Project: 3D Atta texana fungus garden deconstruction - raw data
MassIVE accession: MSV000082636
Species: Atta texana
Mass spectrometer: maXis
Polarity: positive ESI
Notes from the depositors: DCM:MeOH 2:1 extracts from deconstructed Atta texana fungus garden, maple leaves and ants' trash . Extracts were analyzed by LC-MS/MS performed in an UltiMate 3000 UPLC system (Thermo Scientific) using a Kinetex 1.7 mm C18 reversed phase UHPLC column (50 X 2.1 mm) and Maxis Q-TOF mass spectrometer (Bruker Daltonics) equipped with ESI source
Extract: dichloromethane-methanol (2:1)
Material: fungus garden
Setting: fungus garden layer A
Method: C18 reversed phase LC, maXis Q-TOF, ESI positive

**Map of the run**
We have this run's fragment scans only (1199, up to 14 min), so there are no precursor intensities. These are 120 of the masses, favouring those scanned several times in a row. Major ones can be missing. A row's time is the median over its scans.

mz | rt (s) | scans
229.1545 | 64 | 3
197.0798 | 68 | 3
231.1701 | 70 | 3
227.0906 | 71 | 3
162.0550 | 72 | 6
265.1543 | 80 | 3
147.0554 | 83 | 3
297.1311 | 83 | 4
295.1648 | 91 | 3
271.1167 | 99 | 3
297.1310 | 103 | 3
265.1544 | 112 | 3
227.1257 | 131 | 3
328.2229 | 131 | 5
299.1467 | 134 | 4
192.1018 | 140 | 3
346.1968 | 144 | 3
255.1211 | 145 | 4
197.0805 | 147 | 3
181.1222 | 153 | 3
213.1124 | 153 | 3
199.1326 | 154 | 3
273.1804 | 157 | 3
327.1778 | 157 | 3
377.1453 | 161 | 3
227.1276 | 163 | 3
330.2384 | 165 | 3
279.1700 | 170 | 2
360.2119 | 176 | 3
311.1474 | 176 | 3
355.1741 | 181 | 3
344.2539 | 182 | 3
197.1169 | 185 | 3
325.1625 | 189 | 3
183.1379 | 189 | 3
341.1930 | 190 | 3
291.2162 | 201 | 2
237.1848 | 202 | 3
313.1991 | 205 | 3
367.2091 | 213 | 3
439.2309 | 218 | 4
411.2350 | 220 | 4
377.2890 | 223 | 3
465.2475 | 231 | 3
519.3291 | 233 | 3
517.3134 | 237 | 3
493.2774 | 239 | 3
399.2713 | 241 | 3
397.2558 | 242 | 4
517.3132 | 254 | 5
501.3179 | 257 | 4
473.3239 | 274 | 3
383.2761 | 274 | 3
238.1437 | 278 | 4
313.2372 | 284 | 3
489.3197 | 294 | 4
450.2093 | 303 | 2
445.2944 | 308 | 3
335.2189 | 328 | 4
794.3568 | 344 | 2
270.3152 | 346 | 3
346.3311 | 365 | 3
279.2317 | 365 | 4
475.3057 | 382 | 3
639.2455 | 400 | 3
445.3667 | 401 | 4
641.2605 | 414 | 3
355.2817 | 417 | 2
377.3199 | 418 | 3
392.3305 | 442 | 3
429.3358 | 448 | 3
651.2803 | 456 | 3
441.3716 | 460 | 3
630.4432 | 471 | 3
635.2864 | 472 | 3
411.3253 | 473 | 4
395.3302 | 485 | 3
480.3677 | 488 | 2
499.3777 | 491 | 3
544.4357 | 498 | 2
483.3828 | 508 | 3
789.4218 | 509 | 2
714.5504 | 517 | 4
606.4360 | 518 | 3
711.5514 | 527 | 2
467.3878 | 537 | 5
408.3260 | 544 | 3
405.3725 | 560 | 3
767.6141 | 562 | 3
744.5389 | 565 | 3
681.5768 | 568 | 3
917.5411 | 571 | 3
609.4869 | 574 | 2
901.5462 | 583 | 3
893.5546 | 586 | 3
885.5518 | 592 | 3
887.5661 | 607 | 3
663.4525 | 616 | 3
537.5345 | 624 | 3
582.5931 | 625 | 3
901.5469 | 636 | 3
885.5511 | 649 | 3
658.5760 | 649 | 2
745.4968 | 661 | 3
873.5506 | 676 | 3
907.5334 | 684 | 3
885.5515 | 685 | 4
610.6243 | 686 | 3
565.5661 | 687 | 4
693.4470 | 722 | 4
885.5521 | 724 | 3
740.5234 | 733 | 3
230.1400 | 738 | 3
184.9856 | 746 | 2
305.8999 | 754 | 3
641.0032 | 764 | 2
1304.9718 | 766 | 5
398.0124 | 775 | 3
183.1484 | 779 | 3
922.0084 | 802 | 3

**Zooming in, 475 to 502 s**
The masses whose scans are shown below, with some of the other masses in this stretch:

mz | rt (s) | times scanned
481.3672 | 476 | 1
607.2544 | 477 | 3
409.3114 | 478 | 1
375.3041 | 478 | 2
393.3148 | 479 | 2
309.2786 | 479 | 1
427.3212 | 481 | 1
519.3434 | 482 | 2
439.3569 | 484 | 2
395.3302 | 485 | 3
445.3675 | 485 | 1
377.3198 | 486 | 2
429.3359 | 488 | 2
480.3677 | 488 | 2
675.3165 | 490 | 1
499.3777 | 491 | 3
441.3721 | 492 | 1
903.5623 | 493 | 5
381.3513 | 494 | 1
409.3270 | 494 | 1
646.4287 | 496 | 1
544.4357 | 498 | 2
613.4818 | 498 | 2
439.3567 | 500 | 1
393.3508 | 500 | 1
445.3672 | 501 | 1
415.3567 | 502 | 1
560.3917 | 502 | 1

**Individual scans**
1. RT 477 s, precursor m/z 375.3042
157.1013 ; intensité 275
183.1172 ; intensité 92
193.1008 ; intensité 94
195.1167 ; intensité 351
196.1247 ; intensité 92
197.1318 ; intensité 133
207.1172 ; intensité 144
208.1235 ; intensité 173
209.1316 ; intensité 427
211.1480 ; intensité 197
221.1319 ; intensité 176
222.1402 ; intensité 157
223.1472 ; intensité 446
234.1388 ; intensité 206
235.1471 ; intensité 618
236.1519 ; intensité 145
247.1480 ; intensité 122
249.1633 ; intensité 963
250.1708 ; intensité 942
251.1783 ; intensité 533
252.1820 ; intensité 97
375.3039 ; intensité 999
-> Best ion formula, uncertain: C28H39+. This scan alone may not settle the call.
Peaks: 375.3039 = C28H39+ (precursor); 251.1783 = C19H23+ (C9H16 lost); 250.1708 = C19H22+•; 249.1633 = C19H21+ (C9H18 lost); 247.1480 = C19H19+ (C9H20 lost); 235.1471 = C18H19+ (C10H20 lost); 223.1472 = C17H19+ (C11H20 lost); 222.1402 = C17H18+•; 221.1319 = C17H17+ (C11H22 lost); 211.1480 = C16H19+ (C12H20 lost); 209.1316 = C16H17+ (C12H22 lost); 208.1235 = C16H16+•; 207.1172 = C16H15+ (C12H24 lost); 197.1318 = C15H17+ (C13H22 lost); 195.1167 = C15H15+ (C13H24 lost); 193.1008 = C15H13+ (C13H26 lost); 183.1172 = C14H15+ (C14H24 lost); 157.1013 = C12H13+

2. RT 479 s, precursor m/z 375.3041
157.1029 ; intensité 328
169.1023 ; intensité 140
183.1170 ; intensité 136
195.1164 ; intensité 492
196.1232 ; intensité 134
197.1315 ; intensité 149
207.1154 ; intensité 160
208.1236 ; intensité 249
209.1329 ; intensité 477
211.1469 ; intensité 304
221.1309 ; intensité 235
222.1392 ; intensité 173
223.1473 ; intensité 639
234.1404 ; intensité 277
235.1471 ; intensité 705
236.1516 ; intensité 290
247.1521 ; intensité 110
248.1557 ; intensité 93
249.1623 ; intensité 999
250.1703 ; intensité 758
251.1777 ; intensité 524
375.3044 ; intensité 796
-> Best ion formula, uncertain: C28H39+. This scan alone may not settle the call.
Peaks: 375.3044 = C28H39+ (precursor); 250.1703 = C19H22+•; 249.1623 = C19H21+ (C9H18 lost); 235.1471 = C18H19+ (C10H20 lost); 234.1404 = C18H18+•; 223.1473 = C17H19+ (C11H20 lost); 222.1392 = C17H18+•; 211.1469 = C16H19+ (C12H20 lost); 209.1329 = C16H17+ (C12H22 lost); 208.1236 = C16H16+•; 197.1315 = C15H17+ (C13H22 lost); 195.1164 = C15H15+ (C13H24 lost); 183.1170 = C14H15+ (C14H24 lost)

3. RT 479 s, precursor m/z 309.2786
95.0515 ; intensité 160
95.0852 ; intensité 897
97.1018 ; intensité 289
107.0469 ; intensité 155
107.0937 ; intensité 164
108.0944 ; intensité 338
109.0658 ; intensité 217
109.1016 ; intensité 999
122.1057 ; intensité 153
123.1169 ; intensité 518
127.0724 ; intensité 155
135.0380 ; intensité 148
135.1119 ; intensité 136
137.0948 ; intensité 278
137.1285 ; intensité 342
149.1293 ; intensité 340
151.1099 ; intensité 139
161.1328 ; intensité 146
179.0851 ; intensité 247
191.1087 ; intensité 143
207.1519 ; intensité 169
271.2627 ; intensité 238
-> Ion formula C20H37O2+; adduct and structure open.

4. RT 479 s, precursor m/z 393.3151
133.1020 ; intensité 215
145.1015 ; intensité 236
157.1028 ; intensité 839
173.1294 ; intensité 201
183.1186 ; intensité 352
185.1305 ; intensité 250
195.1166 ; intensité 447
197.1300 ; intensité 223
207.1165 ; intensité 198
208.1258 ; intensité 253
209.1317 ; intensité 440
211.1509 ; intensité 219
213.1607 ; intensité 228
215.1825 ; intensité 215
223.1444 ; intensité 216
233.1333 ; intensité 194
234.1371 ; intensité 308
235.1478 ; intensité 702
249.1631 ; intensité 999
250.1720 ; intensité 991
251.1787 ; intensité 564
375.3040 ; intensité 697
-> Best ion formula, uncertain: C28H41O+.
Peaks: 375.3040 = C28H39+ (H2O lost); 251.1787 = C19H23+ (C9H18O lost); 250.1720 = C19H22+•; 249.1631 = C19H21+ (C9H20O lost); 235.1478 = C18H19+ (C10H22O lost); 209.1317 = C16H17+ (C12H24O lost); 207.1165 = C16H15+ (C12H26O lost); 195.1166 = C15H15+ (C13H26O lost)

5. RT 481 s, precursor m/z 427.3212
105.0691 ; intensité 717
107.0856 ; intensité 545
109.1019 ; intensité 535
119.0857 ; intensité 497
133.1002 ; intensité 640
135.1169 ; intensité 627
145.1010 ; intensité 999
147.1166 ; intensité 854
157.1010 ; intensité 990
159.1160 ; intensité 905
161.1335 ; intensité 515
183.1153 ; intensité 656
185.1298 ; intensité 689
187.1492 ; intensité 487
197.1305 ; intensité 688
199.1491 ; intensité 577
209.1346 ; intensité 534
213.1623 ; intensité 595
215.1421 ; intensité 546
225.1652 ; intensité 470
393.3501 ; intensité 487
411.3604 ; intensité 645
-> Best ion formula, uncertain: C28H43O3+.
Peaks: 215.1421 = C15H19O+; 159.1160 = C12H15+; 157.1010 = C12H13+; 147.1166 = C11H15+; 135.1169 = C10H15+; 119.0857 = C9H11+; 109.1019 = C8H13+; 107.0856 = C8H11+; 105.0691 = C8H9+

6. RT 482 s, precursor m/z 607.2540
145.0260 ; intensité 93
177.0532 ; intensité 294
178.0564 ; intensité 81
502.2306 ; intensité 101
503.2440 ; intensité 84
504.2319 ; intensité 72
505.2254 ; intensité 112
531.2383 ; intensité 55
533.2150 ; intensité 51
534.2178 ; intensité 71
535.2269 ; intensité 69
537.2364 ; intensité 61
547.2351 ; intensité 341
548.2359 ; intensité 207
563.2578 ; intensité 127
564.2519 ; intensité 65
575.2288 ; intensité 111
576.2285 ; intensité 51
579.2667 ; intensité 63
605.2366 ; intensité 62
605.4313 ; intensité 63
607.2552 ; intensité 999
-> Best ion formula, uncertain: C35H35N4O6+. Likely class: Tetrapyrroles and derivatives.
Peaks: 607.2552 = C35H35N4O6+ (precursor); 575.2288 = C34H31N4O5+ (CH4O lost); 547.2351 = C33H31N4O4+ (C2H4O2 lost); 537.2364 = C33H33N2O5+ (C2H2N2O lost); 531.2383 = C33H31N4O3+ (C2H4O3 lost); 505.2254 = C31H29N4O3+ (C4H6O3 lost); 502.2306 = C29H32N3O5+ (C6H3NO lost); 177.0532 = C8H7N3O2+•

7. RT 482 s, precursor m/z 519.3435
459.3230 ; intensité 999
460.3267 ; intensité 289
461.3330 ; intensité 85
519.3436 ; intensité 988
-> Ion formula C32H48NaO4+; adduct and structure open. Another ion of the same compound would help confirm this.
Peaks: 519.3436 = C32H48NaO4+ (precursor); 459.3230 = C30H44NaO2+ (C2H4O2 lost)

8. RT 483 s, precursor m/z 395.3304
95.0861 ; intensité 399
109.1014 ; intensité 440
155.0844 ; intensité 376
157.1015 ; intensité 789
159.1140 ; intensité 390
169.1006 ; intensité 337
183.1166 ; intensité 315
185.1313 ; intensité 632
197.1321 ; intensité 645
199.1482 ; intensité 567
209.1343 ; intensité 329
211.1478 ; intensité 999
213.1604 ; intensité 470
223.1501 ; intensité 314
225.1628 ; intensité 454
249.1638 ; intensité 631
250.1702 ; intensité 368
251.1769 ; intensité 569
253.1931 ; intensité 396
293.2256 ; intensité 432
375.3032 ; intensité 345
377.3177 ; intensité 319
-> Ion formula C28H43O+; adduct and structure open.

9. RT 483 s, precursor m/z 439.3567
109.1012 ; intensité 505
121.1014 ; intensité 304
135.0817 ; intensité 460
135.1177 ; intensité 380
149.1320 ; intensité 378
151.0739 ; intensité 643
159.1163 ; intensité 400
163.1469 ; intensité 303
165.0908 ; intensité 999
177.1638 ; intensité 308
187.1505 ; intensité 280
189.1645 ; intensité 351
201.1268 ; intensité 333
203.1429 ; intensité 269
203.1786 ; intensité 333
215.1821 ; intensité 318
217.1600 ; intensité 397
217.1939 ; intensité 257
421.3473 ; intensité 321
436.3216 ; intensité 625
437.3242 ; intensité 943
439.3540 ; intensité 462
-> Ion formula C30H47O2+; adduct and structure open.
Peaks: 439.3540 = C30H47O2+ (precursor); 421.3473 = C30H45O+ (H2O lost); 217.1939 = C16H25+; 203.1786 = C15H23+; 203.1429 = C14H19O+; 201.1268 = C14H17O+; 189.1645 = C14H21+; 177.1638 = C13H21+; 165.0908 = C10H13O2+; 159.1163 = C12H15+; 149.1320 = C11H17+; 109.1012 = C8H13+

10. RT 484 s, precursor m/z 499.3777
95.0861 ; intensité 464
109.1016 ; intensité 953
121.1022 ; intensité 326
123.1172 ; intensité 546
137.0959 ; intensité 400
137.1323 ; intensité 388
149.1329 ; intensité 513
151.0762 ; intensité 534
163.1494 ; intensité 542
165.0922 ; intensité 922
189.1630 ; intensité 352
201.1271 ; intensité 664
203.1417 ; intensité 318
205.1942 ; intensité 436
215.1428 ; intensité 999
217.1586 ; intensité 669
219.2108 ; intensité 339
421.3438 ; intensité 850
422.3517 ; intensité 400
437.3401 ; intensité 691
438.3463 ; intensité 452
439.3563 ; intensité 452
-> Ion formula C32H51O4+; adduct and structure open.
Peaks: 439.3563 = C30H47O2+ (C2H4O2 lost); 437.3401 = C30H45O2+ (C2H6O2 lost); 219.2108 = C16H27+; 217.1586 = C15H21O+; 215.1428 = C15H19O+; 205.1942 = C15H25+; 201.1271 = C14H17O+; 189.1630 = C14H21+; 151.0762 = C9H11O2+; 149.1329 = C11H17+; 137.1323 = C10H17+; 137.0959 = C9H13O+; 123.1172 = C9H15+; 109.1016 = C8H13+; 95.0861 = C7H11+

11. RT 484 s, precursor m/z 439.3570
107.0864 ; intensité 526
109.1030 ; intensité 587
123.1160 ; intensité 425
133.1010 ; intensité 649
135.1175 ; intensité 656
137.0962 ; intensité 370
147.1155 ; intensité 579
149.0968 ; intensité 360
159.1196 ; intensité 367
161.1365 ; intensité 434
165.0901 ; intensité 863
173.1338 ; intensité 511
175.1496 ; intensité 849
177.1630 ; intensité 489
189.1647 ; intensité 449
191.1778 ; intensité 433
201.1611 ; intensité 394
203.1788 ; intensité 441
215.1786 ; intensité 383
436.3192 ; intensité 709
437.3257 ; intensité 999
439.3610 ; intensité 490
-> Ion formula C30H47O2+; adduct and structure open.

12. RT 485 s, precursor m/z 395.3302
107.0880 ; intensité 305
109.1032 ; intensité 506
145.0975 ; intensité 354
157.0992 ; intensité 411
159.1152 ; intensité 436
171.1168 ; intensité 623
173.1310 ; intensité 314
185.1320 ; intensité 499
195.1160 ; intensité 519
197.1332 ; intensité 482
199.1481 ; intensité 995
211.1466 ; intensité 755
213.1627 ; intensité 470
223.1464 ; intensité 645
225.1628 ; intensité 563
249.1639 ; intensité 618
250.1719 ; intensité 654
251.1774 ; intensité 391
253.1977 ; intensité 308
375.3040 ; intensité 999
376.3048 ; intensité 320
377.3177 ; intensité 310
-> Best ion formula, uncertain: C28H43O+.

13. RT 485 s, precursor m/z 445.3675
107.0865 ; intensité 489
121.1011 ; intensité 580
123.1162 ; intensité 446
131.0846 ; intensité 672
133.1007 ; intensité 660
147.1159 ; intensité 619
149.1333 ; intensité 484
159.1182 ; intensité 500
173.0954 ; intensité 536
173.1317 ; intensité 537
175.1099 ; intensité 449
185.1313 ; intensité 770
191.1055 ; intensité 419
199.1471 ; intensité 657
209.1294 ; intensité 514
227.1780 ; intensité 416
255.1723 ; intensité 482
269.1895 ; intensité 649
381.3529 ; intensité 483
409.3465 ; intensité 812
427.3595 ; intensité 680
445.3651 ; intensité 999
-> Ion formula C29H49O3+; adduct and structure open.

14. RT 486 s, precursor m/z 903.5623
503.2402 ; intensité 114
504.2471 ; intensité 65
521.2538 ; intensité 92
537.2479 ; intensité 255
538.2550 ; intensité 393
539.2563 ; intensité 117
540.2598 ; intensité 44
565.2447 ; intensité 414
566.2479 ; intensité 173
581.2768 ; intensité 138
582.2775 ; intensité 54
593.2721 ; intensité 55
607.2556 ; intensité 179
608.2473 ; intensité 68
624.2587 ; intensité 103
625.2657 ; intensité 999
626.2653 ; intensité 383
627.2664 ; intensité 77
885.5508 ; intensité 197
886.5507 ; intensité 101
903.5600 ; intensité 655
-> Best ion formula, uncertain: C55H75N4O7+. Another ion of the same compound would help confirm this.
Peaks: 903.5600 = C55H75N4O7+ (precursor); 885.5508 = C55H73N4O6+ (H2O lost); 625.2657 = C35H37N4O7+; 624.2587 = C35H36N4O7+•; 607.2556 = C35H35N4O6+; 581.2768 = C34H37N4O5+; 565.2447 = C33H33N4O5+; 538.2550 = C29H36N3O7+; 537.2479 = C32H33N4O4+; 504.2471 = C29H34N3O5+

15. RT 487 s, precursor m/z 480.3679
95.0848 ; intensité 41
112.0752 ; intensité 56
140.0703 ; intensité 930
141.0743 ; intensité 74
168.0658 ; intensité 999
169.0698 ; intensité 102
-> Best ion formula, uncertain: C28H50NO5+. This scan alone may not settle the call.
Peaks: 168.0658 = C8H10NO3+; 140.0703 = C7H10NO2+; 112.0752 = C6H10NO+; 95.0848 = C7H11+

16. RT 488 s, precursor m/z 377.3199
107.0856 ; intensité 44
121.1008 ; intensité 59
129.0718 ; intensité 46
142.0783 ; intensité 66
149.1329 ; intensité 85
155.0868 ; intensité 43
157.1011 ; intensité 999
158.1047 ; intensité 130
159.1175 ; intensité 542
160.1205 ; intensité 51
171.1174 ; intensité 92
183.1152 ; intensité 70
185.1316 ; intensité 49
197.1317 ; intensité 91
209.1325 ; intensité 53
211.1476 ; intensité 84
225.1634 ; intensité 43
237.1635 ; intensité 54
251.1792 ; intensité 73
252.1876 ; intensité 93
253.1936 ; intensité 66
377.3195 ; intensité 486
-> Best ion formula, uncertain: C28H41+.
Peaks: 377.3195 = C28H41+ (precursor); 253.1936 = C19H25+ (C9H16 lost); 251.1792 = C19H23+ (C9H18 lost); 237.1635 = C18H21+ (C10H20 lost); 225.1634 = C17H21+ (C11H20 lost); 211.1476 = C16H19+ (C12H22 lost); 209.1325 = C16H17+ (C12H24 lost); 197.1317 = C15H17+ (C13H24 lost); 185.1316 = C14H17+ (C14H24 lost); 171.1174 = C13H15+; 159.1175 = C12H15+; 157.1011 = C12H13+; 149.1329 = C11H17+; 107.0856 = C8H11+

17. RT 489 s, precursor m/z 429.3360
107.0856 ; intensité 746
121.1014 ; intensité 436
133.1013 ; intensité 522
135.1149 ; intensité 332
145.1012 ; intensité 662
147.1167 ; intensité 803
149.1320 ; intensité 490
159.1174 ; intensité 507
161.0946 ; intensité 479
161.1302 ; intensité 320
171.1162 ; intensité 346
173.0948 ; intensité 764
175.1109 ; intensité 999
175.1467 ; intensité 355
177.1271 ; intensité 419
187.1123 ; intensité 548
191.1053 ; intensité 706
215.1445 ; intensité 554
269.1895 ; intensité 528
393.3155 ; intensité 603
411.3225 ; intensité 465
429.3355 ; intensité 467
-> Ion C28H45O3+, likely [M+H]+ of C28H44O3; structure open. Likely class: Steroids and steroid derivatives.
Chance of each structure for C28H44O3 [M+H]+: Ergosterol peroxide, CC(C)C(C)C=CC(C)C1CCC2C1(C)CCC1C23C=CC2(CC(O)CCC12C)OO3, p=0.30; CC(C)CC=CC(C)C1CCC2C1(C)CCC1C23C=CC2(CC(C)(O)CCC12C)OO3, p=0.09; CC(C)C(C)C=CC(C)C1CCC2(C)C1CCC1C3(C)CCC(O)CC34C=CC12OO4, p=0.04; not listed, p=0.57
Peaks: 429.3355 = C28H45O3+ (precursor); 393.3155 = C28H41O+ (2 H2O lost); 269.1895 = C19H25O+ (C9H20O2 lost); 187.1123 = C13H15O+; 177.1271 = C12H17O+; 175.1109 = C12H15O+; 171.1162 = C13H15+; 159.1174 = C12H15+; 149.1320 = C11H17+; 147.1167 = C11H15+; 107.0856 = C8H11+

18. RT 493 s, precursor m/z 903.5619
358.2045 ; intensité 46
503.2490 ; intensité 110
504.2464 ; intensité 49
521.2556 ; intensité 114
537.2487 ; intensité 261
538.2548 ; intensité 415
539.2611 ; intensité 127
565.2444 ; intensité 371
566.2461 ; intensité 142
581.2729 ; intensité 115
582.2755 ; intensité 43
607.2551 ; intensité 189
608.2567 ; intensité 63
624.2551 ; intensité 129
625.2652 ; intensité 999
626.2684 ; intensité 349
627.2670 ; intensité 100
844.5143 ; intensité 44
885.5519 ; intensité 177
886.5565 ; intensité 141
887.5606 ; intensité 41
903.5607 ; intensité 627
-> Ion C55H75N4O7+, likely [M+H]+ of C55H74N4O7; structure open. This scan alone may not settle the call.
Peaks: 903.5607 = C55H75N4O7+ (precursor); 886.5565 = C55H74N4O6+•; 885.5519 = C55H73N4O6+ (H2O lost); 844.5143 = C54H70NO7+ (CH5N3 lost); 625.2652 = C35H37N4O7+; 624.2551 = C35H36N4O7+•; 607.2551 = C35H35N4O6+; 581.2729 = C34H37N4O5+; 565.2444 = C33H33N4O5+; 538.2548 = C29H36N3O7+; 537.2487 = C32H33N4O4+; 504.2464 = C29H34N3O5+; 503.2490 = C25H35N4O7+

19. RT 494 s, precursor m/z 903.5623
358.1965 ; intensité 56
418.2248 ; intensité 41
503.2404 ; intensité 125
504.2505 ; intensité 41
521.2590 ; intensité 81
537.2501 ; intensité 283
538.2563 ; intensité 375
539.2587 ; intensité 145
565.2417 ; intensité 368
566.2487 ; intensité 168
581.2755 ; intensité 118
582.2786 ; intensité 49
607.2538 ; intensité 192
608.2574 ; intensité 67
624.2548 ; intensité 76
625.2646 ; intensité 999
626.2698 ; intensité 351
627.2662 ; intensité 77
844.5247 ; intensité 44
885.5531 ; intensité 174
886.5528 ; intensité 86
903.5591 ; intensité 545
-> Best ion formula, uncertain: C55H75N4O7+. This scan alone may not settle the call.
Peaks: 903.5591 = C55H75N4O7+ (precursor); 885.5531 = C55H73N4O6+ (H2O lost); 844.5247 = C53H70N3O6+ (C2H5NO lost); 625.2646 = C35H37N4O7+; 607.2538 = C35H35N4O6+; 581.2755 = C34H37N4O5+; 565.2417 = C33H33N4O5+; 537.2501 = C32H33N4O4+; 358.1965 = C16H28N3O6+

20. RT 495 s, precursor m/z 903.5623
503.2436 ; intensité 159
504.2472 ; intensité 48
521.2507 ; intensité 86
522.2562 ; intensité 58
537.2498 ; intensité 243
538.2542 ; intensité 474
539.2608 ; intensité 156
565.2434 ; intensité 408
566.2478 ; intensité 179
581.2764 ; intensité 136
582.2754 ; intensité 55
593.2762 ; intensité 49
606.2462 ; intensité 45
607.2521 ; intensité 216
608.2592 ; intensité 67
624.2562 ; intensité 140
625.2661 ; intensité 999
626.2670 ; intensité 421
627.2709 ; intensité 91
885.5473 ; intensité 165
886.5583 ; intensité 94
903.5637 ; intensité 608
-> Best ion formula, uncertain: C55H75N4O7+. This scan alone may not settle the call.
Peaks: 903.5637 = C55H75N4O7+ (precursor); 885.5473 = C55H73N4O6+ (H2O lost); 625.2661 = C35H37N4O7+; 624.2562 = C35H36N4O7+•; 607.2521 = C35H35N4O6+; 606.2462 = C37H36NO7+; 593.2762 = C35H37N4O5+; 581.2764 = C34H37N4O5+; 565.2434 = C33H33N4O5+; 539.2608 = C29H37N3O7+•; 538.2542 = C29H36N3O7+; 537.2498 = C32H33N4O4+; 521.2507 = C31H37O7+

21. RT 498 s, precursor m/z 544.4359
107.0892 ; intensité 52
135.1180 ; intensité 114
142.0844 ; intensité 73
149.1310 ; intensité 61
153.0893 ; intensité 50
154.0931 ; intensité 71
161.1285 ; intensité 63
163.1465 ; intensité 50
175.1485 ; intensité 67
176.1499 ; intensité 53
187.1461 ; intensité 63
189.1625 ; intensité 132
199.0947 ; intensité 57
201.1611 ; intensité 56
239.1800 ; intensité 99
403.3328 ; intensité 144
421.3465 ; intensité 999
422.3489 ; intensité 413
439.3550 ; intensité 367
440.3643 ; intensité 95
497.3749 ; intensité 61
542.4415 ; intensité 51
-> Ion C34H58NO4+, likely [M+NH4]+ of C34H54O4; structure open. Much of the strong signal is not assigned to this ion.

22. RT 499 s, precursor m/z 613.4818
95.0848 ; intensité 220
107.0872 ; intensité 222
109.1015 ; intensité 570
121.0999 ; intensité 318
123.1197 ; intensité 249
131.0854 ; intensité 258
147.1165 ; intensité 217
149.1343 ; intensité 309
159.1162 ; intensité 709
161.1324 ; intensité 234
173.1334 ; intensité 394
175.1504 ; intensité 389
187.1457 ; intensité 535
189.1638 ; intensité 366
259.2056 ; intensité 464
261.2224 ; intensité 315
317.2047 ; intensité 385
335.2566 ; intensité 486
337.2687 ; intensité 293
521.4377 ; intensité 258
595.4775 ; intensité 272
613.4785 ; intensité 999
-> Ion formula C39H65O5+; adduct and structure open. This scan alone may not settle the call.

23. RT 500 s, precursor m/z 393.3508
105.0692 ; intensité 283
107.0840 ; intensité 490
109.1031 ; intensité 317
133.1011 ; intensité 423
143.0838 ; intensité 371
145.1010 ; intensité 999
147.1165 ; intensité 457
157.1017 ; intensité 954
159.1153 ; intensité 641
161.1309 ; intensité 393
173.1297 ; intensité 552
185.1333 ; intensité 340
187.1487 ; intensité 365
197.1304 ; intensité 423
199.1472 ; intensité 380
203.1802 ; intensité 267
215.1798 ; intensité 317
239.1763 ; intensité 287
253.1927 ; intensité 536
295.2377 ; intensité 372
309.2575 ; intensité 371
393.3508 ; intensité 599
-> Ion formula C29H45+; adduct and structure open.

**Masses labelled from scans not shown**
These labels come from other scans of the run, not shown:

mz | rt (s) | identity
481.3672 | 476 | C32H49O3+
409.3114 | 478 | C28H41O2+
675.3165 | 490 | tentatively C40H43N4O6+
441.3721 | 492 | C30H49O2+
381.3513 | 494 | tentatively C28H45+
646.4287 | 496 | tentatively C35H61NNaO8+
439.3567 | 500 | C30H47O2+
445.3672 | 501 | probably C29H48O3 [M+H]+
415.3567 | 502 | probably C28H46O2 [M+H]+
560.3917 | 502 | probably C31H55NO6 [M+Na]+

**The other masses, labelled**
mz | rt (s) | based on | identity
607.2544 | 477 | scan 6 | tentatively C35H35N4O6+
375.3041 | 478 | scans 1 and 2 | tentatively C28H39+
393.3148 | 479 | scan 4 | tentatively C28H41O+
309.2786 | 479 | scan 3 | probably C20H37O2+
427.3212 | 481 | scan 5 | tentatively C28H43O3+
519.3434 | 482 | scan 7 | probably C32H48NaO4+
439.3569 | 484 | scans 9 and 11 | C30H47O2+
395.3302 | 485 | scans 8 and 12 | probably C28H43O+
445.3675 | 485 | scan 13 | probably C29H49O3+
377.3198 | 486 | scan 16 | tentatively C28H41+
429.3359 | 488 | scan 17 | probably C28H44O3 [M+H]+
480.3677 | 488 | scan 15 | tentatively C28H50NO5+
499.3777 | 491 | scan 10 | C32H51O4+
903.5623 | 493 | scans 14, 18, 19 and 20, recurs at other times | probably C55H74N4O7 [M+H]+ (perhaps background, or a peak's tail)
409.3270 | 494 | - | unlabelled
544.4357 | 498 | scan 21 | probably C34H54O4 [M+NH4]+ (the spectrum may be mixed)
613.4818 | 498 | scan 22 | probably C39H65O5+
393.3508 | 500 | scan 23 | probably C29H45+